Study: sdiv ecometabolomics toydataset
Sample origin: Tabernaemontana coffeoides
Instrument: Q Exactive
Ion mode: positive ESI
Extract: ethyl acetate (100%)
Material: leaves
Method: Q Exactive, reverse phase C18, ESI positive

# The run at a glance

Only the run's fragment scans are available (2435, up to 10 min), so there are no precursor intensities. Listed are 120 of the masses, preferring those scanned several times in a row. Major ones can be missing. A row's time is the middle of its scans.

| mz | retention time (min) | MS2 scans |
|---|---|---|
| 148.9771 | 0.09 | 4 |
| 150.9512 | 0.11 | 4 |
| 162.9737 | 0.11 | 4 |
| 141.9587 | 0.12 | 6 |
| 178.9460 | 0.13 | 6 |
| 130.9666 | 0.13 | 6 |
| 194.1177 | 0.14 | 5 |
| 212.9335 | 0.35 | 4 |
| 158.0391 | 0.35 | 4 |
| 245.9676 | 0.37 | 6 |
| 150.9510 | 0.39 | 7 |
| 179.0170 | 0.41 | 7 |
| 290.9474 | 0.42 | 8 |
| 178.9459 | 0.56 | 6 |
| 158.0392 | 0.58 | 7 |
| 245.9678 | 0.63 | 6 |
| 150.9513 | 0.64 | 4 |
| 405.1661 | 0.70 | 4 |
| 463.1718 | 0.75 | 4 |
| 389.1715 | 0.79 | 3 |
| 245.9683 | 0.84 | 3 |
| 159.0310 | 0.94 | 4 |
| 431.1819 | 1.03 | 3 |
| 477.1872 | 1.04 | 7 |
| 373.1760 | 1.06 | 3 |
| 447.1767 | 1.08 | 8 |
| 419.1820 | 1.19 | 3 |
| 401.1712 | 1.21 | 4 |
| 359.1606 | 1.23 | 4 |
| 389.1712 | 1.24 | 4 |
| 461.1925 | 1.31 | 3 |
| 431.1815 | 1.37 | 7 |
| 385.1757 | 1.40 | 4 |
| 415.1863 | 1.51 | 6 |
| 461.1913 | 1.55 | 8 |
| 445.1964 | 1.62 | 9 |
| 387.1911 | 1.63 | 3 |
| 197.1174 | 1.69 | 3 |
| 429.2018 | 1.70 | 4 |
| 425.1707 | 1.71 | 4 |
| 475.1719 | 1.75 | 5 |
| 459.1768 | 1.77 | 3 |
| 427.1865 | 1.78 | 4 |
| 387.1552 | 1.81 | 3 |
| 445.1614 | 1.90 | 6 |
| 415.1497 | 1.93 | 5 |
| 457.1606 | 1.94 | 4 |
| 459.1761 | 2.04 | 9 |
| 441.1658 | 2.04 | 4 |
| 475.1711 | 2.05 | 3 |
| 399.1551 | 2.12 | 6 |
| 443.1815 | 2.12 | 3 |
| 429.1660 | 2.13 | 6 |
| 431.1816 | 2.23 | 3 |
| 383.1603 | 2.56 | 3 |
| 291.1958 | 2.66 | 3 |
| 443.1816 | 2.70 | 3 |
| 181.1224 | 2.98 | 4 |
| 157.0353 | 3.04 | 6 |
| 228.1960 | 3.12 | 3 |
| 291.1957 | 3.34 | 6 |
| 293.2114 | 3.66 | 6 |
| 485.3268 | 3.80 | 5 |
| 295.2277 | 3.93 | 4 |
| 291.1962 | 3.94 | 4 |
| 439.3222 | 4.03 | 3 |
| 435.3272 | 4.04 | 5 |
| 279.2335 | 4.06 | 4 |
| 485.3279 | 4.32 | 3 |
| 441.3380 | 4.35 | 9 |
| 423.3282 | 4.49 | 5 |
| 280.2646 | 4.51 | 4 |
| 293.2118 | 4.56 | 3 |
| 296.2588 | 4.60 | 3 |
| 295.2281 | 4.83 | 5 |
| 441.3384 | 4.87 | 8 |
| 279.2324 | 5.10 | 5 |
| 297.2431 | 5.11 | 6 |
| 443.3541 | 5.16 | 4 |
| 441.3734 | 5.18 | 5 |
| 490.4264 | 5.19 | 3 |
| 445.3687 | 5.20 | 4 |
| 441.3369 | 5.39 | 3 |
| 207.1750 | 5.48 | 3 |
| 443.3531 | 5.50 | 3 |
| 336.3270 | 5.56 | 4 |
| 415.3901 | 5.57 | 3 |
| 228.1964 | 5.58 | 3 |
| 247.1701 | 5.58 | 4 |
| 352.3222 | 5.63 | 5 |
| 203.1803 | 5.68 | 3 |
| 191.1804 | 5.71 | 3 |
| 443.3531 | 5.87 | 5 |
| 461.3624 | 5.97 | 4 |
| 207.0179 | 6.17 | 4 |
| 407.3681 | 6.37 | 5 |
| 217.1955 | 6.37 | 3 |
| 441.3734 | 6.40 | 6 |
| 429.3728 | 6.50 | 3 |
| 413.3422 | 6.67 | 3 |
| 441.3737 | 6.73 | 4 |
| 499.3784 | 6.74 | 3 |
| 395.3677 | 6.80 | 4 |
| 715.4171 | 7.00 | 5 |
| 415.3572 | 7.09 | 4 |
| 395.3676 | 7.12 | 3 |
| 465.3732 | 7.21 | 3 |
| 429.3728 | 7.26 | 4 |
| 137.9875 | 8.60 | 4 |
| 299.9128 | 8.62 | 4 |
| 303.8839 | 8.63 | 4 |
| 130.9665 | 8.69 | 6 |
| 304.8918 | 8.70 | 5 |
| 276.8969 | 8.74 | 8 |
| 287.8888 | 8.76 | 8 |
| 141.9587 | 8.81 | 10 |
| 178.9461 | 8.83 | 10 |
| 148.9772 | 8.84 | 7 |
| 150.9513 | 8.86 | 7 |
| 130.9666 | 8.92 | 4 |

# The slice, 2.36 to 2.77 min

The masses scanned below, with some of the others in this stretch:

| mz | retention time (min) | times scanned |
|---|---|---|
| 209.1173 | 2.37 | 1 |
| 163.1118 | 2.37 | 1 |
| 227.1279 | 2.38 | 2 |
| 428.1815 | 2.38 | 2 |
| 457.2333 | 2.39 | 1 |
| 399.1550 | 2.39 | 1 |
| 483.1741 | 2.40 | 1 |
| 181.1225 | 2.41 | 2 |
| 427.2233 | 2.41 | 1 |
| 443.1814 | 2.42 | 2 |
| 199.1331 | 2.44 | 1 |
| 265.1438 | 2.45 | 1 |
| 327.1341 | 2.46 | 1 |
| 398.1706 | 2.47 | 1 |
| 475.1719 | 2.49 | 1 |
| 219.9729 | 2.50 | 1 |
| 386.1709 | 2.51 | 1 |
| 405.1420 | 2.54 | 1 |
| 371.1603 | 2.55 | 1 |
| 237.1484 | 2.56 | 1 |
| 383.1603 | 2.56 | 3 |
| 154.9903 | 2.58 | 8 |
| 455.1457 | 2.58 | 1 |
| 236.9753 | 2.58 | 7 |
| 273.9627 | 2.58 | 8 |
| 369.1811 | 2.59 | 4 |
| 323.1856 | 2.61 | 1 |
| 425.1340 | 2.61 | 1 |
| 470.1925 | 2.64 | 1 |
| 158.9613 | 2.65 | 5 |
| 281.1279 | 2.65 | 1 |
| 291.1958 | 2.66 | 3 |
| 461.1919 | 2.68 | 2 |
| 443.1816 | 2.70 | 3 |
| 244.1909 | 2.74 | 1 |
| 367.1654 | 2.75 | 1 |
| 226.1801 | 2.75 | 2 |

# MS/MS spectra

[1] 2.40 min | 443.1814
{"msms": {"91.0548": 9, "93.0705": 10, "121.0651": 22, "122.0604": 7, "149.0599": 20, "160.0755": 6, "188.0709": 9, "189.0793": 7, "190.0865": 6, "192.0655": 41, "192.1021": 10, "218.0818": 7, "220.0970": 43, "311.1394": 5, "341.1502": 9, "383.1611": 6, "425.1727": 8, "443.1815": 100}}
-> C23H27N2O7+; most likely C23H26N2O7 as [M+H]+. No structure assigned. Confidence 0.91.
Annotated peaks: 91.0548 C7H7+; 93.0705 C7H9+; 121.0651 C8H9O+; 122.0604 C7H8NO+; 149.0599 C9H9O2+; 160.0755 C10H10NO+; 188.0709 C11H10NO2+; 189.0793 C11H11NO2+•; 190.0865 C11H12NO2+; 192.0655 C10H10NO3+; 192.1021 C11H14NO2+; 218.0818 C12H12NO3+; 220.0970 C12H14NO3+; 311.1394 C18H19N2O3+; 341.1502 C19H21N2O4+; 383.1611 C21H23N2O5+; 425.1727 C23H25N2O6+; 443.1815 C23H27N2O7+ (precursor)

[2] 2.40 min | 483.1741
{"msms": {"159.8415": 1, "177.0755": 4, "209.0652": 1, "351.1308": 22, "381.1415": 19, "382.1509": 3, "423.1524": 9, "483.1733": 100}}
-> Neutral losses: C2H4O2 to 423.1524, C5H8O4 to 351.1308. Formula candidates: C19H31O14+ 0.22. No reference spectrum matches.

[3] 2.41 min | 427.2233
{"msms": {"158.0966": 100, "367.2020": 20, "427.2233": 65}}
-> Level 3: related to the [M+H]+ ion of Vindoline, CCC12C=CCN3CCC4(c5ccc(OC)cc5N(C)C4C(O)(C(=O)OC)C1OC(C)=O)C32, with -CH2O (-30.0106 Da). So [M+H]+ of C24H30N2O5. Treat the relationship as a lead only.
Annotated peaks: 158.0966 C11H12N+; 367.2020 C22H27N2O3+; 427.2233 C24H31N2O5+ (precursor)

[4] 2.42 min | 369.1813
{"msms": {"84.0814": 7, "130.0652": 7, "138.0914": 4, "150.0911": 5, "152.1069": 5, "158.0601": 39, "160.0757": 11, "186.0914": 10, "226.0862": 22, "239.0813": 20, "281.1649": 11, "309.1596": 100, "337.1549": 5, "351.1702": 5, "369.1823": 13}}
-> C21H25N2O4+; most likely C21H24N2O4 as [M+H]+. No structure assigned. Confidence 0.98.
Structure candidates for C21H24N2O4 [M+H]+, most likely first: 41% CCC1CC2CC3(C(=O)OC)C4=Nc5ccccc5C4(O)CCN(C2=O)C13; 59% none of these
Annotated peaks: 84.0814 C5H10N+; 130.0652 C9H8N+; 138.0914 C8H12NO+; 150.0911 C9H12NO+; 152.1069 C9H14NO+; 158.0601 C10H8NO+; 160.0757 C10H10NO+; 186.0914 C12H12NO+; 226.0862 C14H12NO2+; 239.0813 C14H11N2O2+; 281.1649 C18H21N2O+; 309.1596 C19H21N2O2+; 337.1549 C20H21N2O3+; 351.1702 C21H23N2O3+; 369.1823 C21H25N2O4+ (precursor)

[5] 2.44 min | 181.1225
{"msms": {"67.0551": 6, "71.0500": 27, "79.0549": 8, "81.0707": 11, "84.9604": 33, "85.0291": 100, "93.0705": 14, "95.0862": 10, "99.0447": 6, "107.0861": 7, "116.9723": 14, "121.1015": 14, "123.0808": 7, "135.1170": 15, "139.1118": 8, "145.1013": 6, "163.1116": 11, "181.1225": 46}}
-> C11H17O2+; most likely C11H16O2 as [M+H]+. No structure assigned. Confidence 0.80.
Annotated peaks: 67.0551 C5H7+; 71.0500 C4H7O+; 79.0549 C6H7+; 81.0707 C6H9+; 85.0291 C4H5O2+; 93.0705 C7H9+; 95.0862 C7H11+; 99.0447 C5H7O2+; 107.0861 C8H11+; 123.0808 C8H11O+; 135.1170 C10H15+; 139.1118 C9H15O+; 145.1013 C11H13+; 163.1116 C11H15O+; 181.1225 C11H17O2+ (precursor)

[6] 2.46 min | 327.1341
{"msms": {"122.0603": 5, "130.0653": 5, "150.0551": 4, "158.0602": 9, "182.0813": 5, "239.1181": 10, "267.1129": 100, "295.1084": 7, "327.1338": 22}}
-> C18H19N2O4+; most likely C18H18N2O4 as [M+H]+. No structure assigned. Confidence 0.74.
Structure candidates for C18H18N2O4 [M+H]+, most likely first: 13% Cc1[nH]c(C=C2C(=O)Nc3cc(O)ccc32)c(C)c1CCC(=O)O; 4% Cc1[nH]c(C=C2C(=O)Nc3ccc(O)cc32)c(C)c1CCC(=O)O; 3% Cc1[nH]c(C=C2C(=O)Nc3c(O)cccc32)c(C)c1CCC(=O)O; 3% COc1ccc2c(c1)NC(=O)C2=Cc1[nH]cc(CCC(=O)O)c1C; 77% none of these
Annotated peaks: 122.0603 C7H8NO+; 130.0653 C9H8N+; 150.0551 C8H8NO2+; 158.0602 C10H8NO+; 182.0813 C9H12NO3+; 239.1181 C15H15N2O+; 267.1129 C16H15N2O2+; 295.1084 C17H15N2O3+; 327.1338 C18H19N2O4+ (precursor)

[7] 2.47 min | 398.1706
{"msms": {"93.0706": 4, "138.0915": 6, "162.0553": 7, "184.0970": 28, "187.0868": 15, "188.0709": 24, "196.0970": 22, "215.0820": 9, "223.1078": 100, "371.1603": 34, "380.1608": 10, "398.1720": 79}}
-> Neutral losses: H2O to 380.1608, HCN to 371.1603. Formula candidates: C21H24N3O5+ 0.61. Top candidate: [M+H]+ of C21H23N3O5. Under C21H24N3O5+: fragments: 380.1608 C21H22N3O4+, 371.1603 C20H23N2O5+, 223.1078 C11H15N2O3+, 215.0820 C12H11N2O2+, 196.0970 C10H14NO3+, 188.0709 C11H10NO2+, 187.0868 C11H11N2O+, 184.0970 C9H14NO3+, 162.0553 C9H8NO2+, 138.0915 C8H12NO+, 93.0706 C7H9+. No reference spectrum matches.

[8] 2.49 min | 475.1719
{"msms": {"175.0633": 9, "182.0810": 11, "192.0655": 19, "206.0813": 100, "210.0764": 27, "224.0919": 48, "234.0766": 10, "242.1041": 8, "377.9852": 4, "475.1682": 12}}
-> Formula candidates: C23H27N2O9+ 0.46. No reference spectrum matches.

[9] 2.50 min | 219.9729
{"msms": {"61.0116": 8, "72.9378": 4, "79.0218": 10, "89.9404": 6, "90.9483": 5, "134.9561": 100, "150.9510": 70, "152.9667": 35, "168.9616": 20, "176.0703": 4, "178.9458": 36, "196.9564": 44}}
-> Likely inorganic or metal-containing ion. Confidence 0.80.

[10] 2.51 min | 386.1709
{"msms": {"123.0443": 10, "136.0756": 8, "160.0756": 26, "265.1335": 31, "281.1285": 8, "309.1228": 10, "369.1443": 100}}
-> Tentative composition C20H24N3O5+. Confidence 0.75.
Annotated peaks: 123.0443 C7H7O2+; 136.0756 C8H10NO+; 160.0756 C10H10NO+; 265.1335 C17H17N2O+; 281.1285 C17H17N2O2+; 309.1228 C18H17N2O3+; 369.1443 C20H21N2O5+

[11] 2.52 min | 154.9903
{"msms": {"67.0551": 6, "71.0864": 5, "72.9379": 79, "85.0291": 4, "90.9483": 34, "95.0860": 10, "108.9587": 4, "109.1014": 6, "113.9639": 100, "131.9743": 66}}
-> Likely inorganic or metal-containing ion. Confidence 0.80.

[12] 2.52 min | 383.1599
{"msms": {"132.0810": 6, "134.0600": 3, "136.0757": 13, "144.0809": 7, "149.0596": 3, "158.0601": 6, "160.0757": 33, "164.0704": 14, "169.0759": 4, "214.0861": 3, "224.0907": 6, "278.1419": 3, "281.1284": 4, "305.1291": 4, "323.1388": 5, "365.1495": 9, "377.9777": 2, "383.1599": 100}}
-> C21H23N2O5+; most likely C21H22N2O5 as [M+H]+. No structure assigned. Confidence 0.86.
Annotated peaks: 132.0810 C9H10N+; 134.0600 C8H8NO+; 136.0757 C8H10NO+; 144.0809 C10H10N+; 149.0596 C9H9O2+; 158.0601 C10H8NO+; 160.0757 C10H10NO+; 164.0704 C9H10NO2+; 169.0759 C11H9N2+; 214.0861 C13H12NO2+; 281.1284 C17H17N2O2+; 305.1291 C19H17N2O2+; 323.1388 C19H19N2O3+; 365.1495 C21H21N2O4+; 383.1599 C21H23N2O5+ (precursor)

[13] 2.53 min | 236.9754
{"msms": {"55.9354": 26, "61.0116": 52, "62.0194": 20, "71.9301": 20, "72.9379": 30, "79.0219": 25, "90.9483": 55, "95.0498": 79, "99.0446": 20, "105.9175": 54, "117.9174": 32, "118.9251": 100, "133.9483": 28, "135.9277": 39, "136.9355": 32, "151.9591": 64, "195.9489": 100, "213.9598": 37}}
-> Likely inorganic or metal-containing ion. Confidence 0.80.

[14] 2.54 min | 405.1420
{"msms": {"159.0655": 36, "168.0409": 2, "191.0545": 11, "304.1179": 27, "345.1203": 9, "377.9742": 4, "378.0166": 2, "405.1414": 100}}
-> Appears at about the same time as scan 12, and the two masses fit one molecule, C21H22N2O5, as [M+H]+ there and [M+Na]+ here. So this ion is probably C21H22N2NaO5+.
Annotated peaks: 159.0655 C7H11O4+; 345.1203 C19H18N2NaO3+; 405.1414 C21H22N2NaO5+ (precursor)

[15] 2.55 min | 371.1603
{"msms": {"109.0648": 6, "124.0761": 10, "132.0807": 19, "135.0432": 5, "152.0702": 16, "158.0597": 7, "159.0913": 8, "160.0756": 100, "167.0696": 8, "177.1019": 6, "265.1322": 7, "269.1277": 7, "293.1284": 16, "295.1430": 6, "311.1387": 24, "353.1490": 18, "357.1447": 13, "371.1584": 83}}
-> Neutral losses: H2O to 353.1490, C2H4O2 to 311.1387. No confident formula. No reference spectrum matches.

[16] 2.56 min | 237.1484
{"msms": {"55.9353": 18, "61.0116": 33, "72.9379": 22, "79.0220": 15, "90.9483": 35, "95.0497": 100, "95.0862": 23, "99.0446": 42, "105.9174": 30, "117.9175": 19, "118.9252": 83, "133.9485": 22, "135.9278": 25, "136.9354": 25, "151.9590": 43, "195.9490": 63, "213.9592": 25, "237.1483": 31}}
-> C14H21O3+; most likely C14H20O3 as [M+H]+. No structure assigned. Some main peaks are unassigned, so the spectrum may be mixed.

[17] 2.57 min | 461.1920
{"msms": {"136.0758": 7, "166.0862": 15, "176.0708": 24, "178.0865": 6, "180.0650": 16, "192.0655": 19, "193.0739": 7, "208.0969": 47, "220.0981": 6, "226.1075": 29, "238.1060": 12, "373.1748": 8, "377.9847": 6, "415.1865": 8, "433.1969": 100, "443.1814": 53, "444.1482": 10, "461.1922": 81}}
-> Tentative composition C23H29N2O8+. This ion alone may not settle the call. Confidence 0.89.
Annotated peaks: 136.0758 C8H10NO+; 166.0862 C9H12NO2+; 176.0708 C10H10NO2+; 178.0865 C10H12NO2+; 192.0655 C10H10NO3+; 208.0969 C11H14NO3+; 220.0981 C12H14NO3+; 226.1075 C11H16NO4+; 415.1865 C22H27N2O6+; 433.1969 C22H29N2O7+; 443.1814 C23H27N2O7+; 461.1922 C23H29N2O8+ (precursor)

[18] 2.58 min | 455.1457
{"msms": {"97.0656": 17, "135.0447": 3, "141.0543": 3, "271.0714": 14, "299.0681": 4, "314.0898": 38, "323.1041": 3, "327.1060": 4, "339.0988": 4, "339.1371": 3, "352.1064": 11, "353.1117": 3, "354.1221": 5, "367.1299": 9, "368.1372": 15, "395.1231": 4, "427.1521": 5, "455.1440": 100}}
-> Neutral losses: CO to 427.1521. Formula candidates: C23H23N2O8+ 0.11. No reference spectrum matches.

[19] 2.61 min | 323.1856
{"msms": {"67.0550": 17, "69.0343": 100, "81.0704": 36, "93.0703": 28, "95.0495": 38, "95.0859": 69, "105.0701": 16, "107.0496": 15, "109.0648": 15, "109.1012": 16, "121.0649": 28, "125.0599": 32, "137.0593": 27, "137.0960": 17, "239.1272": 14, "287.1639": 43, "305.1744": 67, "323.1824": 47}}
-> The ion is C18H27O5+. Confidence 0.99.
Annotated peaks: 67.0550 C5H7+; 69.0343 C4H5O+; 81.0704 C6H9+; 93.0703 C7H9+; 95.0495 C6H7O+; 95.0859 C7H11+; 105.0701 C8H9+; 107.0496 C7H7O+; 109.0648 C7H9O+; 109.1012 C8H13+; 121.0649 C8H9O+; 125.0599 C7H9O2+; 137.0593 C8H9O2+; 137.0960 C9H13O+; 239.1272 C13H19O4+; 287.1639 C18H23O3+; 305.1744 C18H25O4+

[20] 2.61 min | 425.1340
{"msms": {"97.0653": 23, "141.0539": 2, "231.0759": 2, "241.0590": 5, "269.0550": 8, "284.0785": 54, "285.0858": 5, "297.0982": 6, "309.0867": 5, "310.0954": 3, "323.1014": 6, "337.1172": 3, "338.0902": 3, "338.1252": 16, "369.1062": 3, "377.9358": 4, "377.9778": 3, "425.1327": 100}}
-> Formula candidates: C22H21N2O7+ 0.27. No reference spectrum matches.

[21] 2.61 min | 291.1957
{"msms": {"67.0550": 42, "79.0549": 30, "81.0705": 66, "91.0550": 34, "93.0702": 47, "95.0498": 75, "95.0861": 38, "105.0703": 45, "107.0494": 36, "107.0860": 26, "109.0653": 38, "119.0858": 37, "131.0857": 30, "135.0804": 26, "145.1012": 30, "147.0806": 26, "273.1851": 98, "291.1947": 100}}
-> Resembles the [M+H-H2O]+ spectrum of FA 18:3;O2 (m/z 293.2111); the precursor differs by -H2. Ion formula C18H27O3+. The link is tentative.
Annotated peaks: 67.0550 C5H7+; 79.0549 C6H7+; 81.0705 C6H9+; 91.0550 C7H7+; 93.0702 C7H9+; 95.0498 C6H7O+; 95.0861 C7H11+; 105.0703 C8H9+; 107.0494 C7H7O+; 107.0860 C8H11+; 109.0653 C7H9O+; 119.0858 C9H11+; 131.0857 C10H11+; 135.0804 C9H11O+; 145.1012 C11H13+; 147.0806 C10H11O+; 273.1851 C18H25O2+; 291.1947 C18H27O3+ (precursor)

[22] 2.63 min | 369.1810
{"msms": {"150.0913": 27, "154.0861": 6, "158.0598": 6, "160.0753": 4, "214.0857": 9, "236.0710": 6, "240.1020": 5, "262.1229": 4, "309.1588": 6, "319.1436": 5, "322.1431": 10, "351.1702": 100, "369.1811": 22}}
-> C21H25N2O4+; most likely C21H24N2O4 as [M+H]+. No structure assigned. Confidence 0.98.
Annotated peaks: 150.0913 C9H12NO+; 154.0861 C8H12NO2+; 158.0598 C10H8NO+; 160.0753 C10H10NO+; 214.0857 C13H12NO2+; 236.0710 C15H10NO2+; 240.1020 C15H14NO2+; 262.1229 C18H16NO+; 319.1436 C20H19N2O2+; 322.1431 C20H20NO3+; 351.1702 C21H23N2O3+; 369.1811 C21H25N2O4+ (precursor)

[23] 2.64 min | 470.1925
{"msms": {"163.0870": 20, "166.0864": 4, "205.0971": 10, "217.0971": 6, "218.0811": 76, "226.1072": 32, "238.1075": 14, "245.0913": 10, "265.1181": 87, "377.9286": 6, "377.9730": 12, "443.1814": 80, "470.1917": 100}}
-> Neutral losses: HCN to 443.1814. Formula candidates: C24H28N3O7+ 0.08. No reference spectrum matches.

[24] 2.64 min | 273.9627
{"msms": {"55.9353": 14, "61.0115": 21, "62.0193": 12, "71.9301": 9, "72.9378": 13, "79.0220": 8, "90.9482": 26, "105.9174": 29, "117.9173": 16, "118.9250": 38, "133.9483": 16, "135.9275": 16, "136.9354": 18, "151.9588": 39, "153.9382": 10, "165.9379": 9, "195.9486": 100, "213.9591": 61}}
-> Likely inorganic or metal-containing ion. Confidence 0.80.

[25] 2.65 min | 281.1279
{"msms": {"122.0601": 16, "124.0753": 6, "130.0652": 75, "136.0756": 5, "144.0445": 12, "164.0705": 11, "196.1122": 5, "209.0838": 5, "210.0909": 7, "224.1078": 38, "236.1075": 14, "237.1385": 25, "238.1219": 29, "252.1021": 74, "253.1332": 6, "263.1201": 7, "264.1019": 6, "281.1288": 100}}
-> C17H17N2O2+; most likely C17H16N2O2 as [M+H]+. No structure assigned. Confidence 0.80.
Annotated peaks: 122.0601 C7H8NO+; 124.0753 C7H10NO+; 130.0652 C9H8N+; 136.0756 C8H10NO+; 144.0445 C9H6NO+; 164.0705 C9H10NO2+; 196.1122 C14H14N+; 210.0909 C14H12NO+; 224.1078 C15H14NO+; 236.1075 C16H14NO+; 237.1385 C16H17N2+; 252.1021 C16H14NO2+; 253.1332 C16H17N2O+; 263.1201 C17H15N2O+; 264.1019 C17H14NO2+; 281.1288 C17H17N2O2+ (precursor)

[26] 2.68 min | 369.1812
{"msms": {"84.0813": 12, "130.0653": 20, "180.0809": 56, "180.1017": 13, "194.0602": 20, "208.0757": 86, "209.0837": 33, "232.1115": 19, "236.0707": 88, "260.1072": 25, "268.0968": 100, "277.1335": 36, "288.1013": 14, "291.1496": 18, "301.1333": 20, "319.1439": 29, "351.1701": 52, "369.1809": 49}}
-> C21H25N2O4+; most likely C21H24N2O4 as [M+H]+. No structure assigned. Confidence 0.97.
Structure candidates for C21H24N2O4 [M+H]+, most likely first: 13% CC=C1CN(C)C2C(O)c3c([nH]c4ccccc34)C(=O)CC1C2C(=O)OC (in silico); 87% none of these
Annotated peaks: 84.0813 C5H10N+; 130.0653 C9H8N+; 180.0809 C13H10N+; 180.1017 C10H14NO2+; 194.0602 C13H8NO+; 208.0757 C14H10NO+; 209.0837 C14H11NO+•; 232.1115 C17H14N+; 236.0707 C15H10NO2+; 260.1072 C18H14NO+; 268.0968 C16H14NO3+; 277.1335 C18H17N2O+; 288.1013 C19H14NO2+; 291.1496 C19H19N2O+; 301.1333 C20H17N2O+; 319.1439 C20H19N2O2+; 351.1701 C21H23N2O3+; 369.1809 C21H25N2O4+ (precursor)

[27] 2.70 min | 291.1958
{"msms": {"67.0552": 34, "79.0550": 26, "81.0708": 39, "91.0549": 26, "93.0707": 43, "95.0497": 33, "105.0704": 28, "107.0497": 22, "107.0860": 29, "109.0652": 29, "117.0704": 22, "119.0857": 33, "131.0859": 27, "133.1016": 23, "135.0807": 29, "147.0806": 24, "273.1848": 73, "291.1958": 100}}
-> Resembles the [M+H-H2O]+ spectrum of FA 18:3;O2 (m/z 293.2111); the precursor differs by -H2. That gives C18H27O3+. The formula is firmer than the structure.
Annotated peaks: 67.0552 C5H7+; 79.0550 C6H7+; 81.0708 C6H9+; 91.0549 C7H7+; 93.0707 C7H9+; 95.0497 C6H7O+; 105.0704 C8H9+; 107.0497 C7H7O+; 107.0860 C8H11+; 109.0652 C7H9O+; 117.0704 C9H9+; 119.0857 C9H11+; 131.0859 C10H11+; 133.1016 C10H13+; 135.0807 C9H11O+; 147.0806 C10H11O+; 273.1848 C18H25O2+; 291.1958 C18H27O3+ (precursor)

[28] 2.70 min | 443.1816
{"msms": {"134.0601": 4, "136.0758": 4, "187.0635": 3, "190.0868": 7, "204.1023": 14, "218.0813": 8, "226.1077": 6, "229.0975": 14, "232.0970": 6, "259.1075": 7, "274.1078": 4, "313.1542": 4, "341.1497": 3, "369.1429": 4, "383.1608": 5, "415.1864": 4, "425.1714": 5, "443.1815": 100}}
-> C23H27N2O7+; most likely C23H26N2O7 as [M+H]+. No structure assigned. Confidence 0.96.
Annotated peaks: 134.0601 C8H8NO+; 136.0758 C8H10NO+; 187.0635 C11H9NO2+•; 190.0868 C11H12NO2+; 204.1023 C12H14NO2+; 218.0813 C12H12NO3+; 226.1077 C11H16NO4+; 229.0975 C13H13N2O2+; 232.0970 C13H14NO3+; 259.1075 C14H15N2O3+; 274.1078 C15H16NO4+; 341.1497 C19H21N2O4+; 383.1608 C21H23N2O5+; 415.1864 C22H27N2O6+; 425.1714 C23H25N2O6+; 443.1815 C23H27N2O7+ (precursor)

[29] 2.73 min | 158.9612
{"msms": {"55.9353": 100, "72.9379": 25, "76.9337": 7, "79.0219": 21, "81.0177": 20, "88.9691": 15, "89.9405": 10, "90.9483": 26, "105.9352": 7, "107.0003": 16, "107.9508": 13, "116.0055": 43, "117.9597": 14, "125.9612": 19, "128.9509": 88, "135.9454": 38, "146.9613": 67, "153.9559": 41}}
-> Likely inorganic or metal-containing ion. Confidence 0.80.

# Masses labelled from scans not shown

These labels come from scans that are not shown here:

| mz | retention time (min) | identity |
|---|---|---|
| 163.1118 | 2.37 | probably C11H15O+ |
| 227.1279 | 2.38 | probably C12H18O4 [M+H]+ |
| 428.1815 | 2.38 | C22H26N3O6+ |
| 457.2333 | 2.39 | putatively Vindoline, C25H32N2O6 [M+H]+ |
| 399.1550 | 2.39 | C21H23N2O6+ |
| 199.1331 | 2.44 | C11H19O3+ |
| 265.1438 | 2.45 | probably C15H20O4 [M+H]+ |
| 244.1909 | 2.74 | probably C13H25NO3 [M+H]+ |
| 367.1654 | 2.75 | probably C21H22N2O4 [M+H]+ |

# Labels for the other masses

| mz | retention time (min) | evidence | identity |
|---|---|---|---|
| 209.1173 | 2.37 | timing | probably [M+H-H2O]+ of the molecule that gives 227.1279 (C12H18O4) |
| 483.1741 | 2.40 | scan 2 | unassigned |
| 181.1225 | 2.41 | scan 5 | probably C11H16O2 [M+H]+ |
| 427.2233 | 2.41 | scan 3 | probably C24H30N2O5 [M+H]+ |
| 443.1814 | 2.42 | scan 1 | probably C23H26N2O7 [M+H]+ |
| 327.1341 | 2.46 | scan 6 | probably C18H18N2O4 [M+H]+ |
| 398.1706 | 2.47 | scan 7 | unassigned |
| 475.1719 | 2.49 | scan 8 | unassigned |
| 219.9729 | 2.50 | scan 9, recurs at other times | probably an inorganic or metal-containing ion (perhaps background, or a peak's tail) |
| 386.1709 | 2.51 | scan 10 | tentatively C20H24N3O5+ |
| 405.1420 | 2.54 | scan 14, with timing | probably [M+Na]+ of the molecule that gives 383.1603 (C21H22N2O5) |
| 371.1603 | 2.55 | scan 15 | unassigned |
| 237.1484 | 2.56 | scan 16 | probably C14H20O3 [M+H]+ (the spectrum may be mixed) |
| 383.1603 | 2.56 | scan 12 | probably C21H22N2O5 [M+H]+ |
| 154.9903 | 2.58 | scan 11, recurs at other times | probably an inorganic or metal-containing ion (perhaps background, or a peak's tail) |
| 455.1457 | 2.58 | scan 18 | unassigned |
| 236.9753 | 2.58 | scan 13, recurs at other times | probably an inorganic or metal-containing ion (perhaps background, or a peak's tail) |
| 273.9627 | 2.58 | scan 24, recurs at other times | probably an inorganic or metal-containing ion (perhaps background, or a peak's tail) |
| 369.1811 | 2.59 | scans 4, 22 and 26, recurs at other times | probably C21H24N2O4 [M+H]+ (perhaps background, or a peak's tail) |
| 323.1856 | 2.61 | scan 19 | C18H27O5+ |
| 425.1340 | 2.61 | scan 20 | unassigned |
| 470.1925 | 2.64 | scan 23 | unassigned |
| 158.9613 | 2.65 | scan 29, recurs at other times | probably an inorganic or metal-containing ion (perhaps background, or a peak's tail) |
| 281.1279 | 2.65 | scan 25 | probably C17H16N2O2 [M+H]+ |
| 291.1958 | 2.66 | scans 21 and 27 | C18H27O3+ |
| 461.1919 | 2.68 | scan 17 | tentatively C23H29N2O8+ |
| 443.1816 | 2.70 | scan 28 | probably C23H26N2O7 [M+H]+ |
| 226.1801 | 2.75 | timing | probably [M+H-H2O]+ of the molecule that gives 244.1909 (C13H25NO3) |

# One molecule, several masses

- At 2.38 min, 2 masses probably come from one molecule, C12H18O4: 227.1279 [M+H]+ and 209.1173 [M+H-H2O]+.
- At 2.56 min, 2 masses probably come from one molecule, C21H22N2O5: 383.1603 [M+H]+ and 405.1420 [M+Na]+.
- At 2.74 min, 2 masses probably come from one molecule, C13H25NO3: 244.1909 [M+H]+ and 226.1801 [M+H-H2O]+.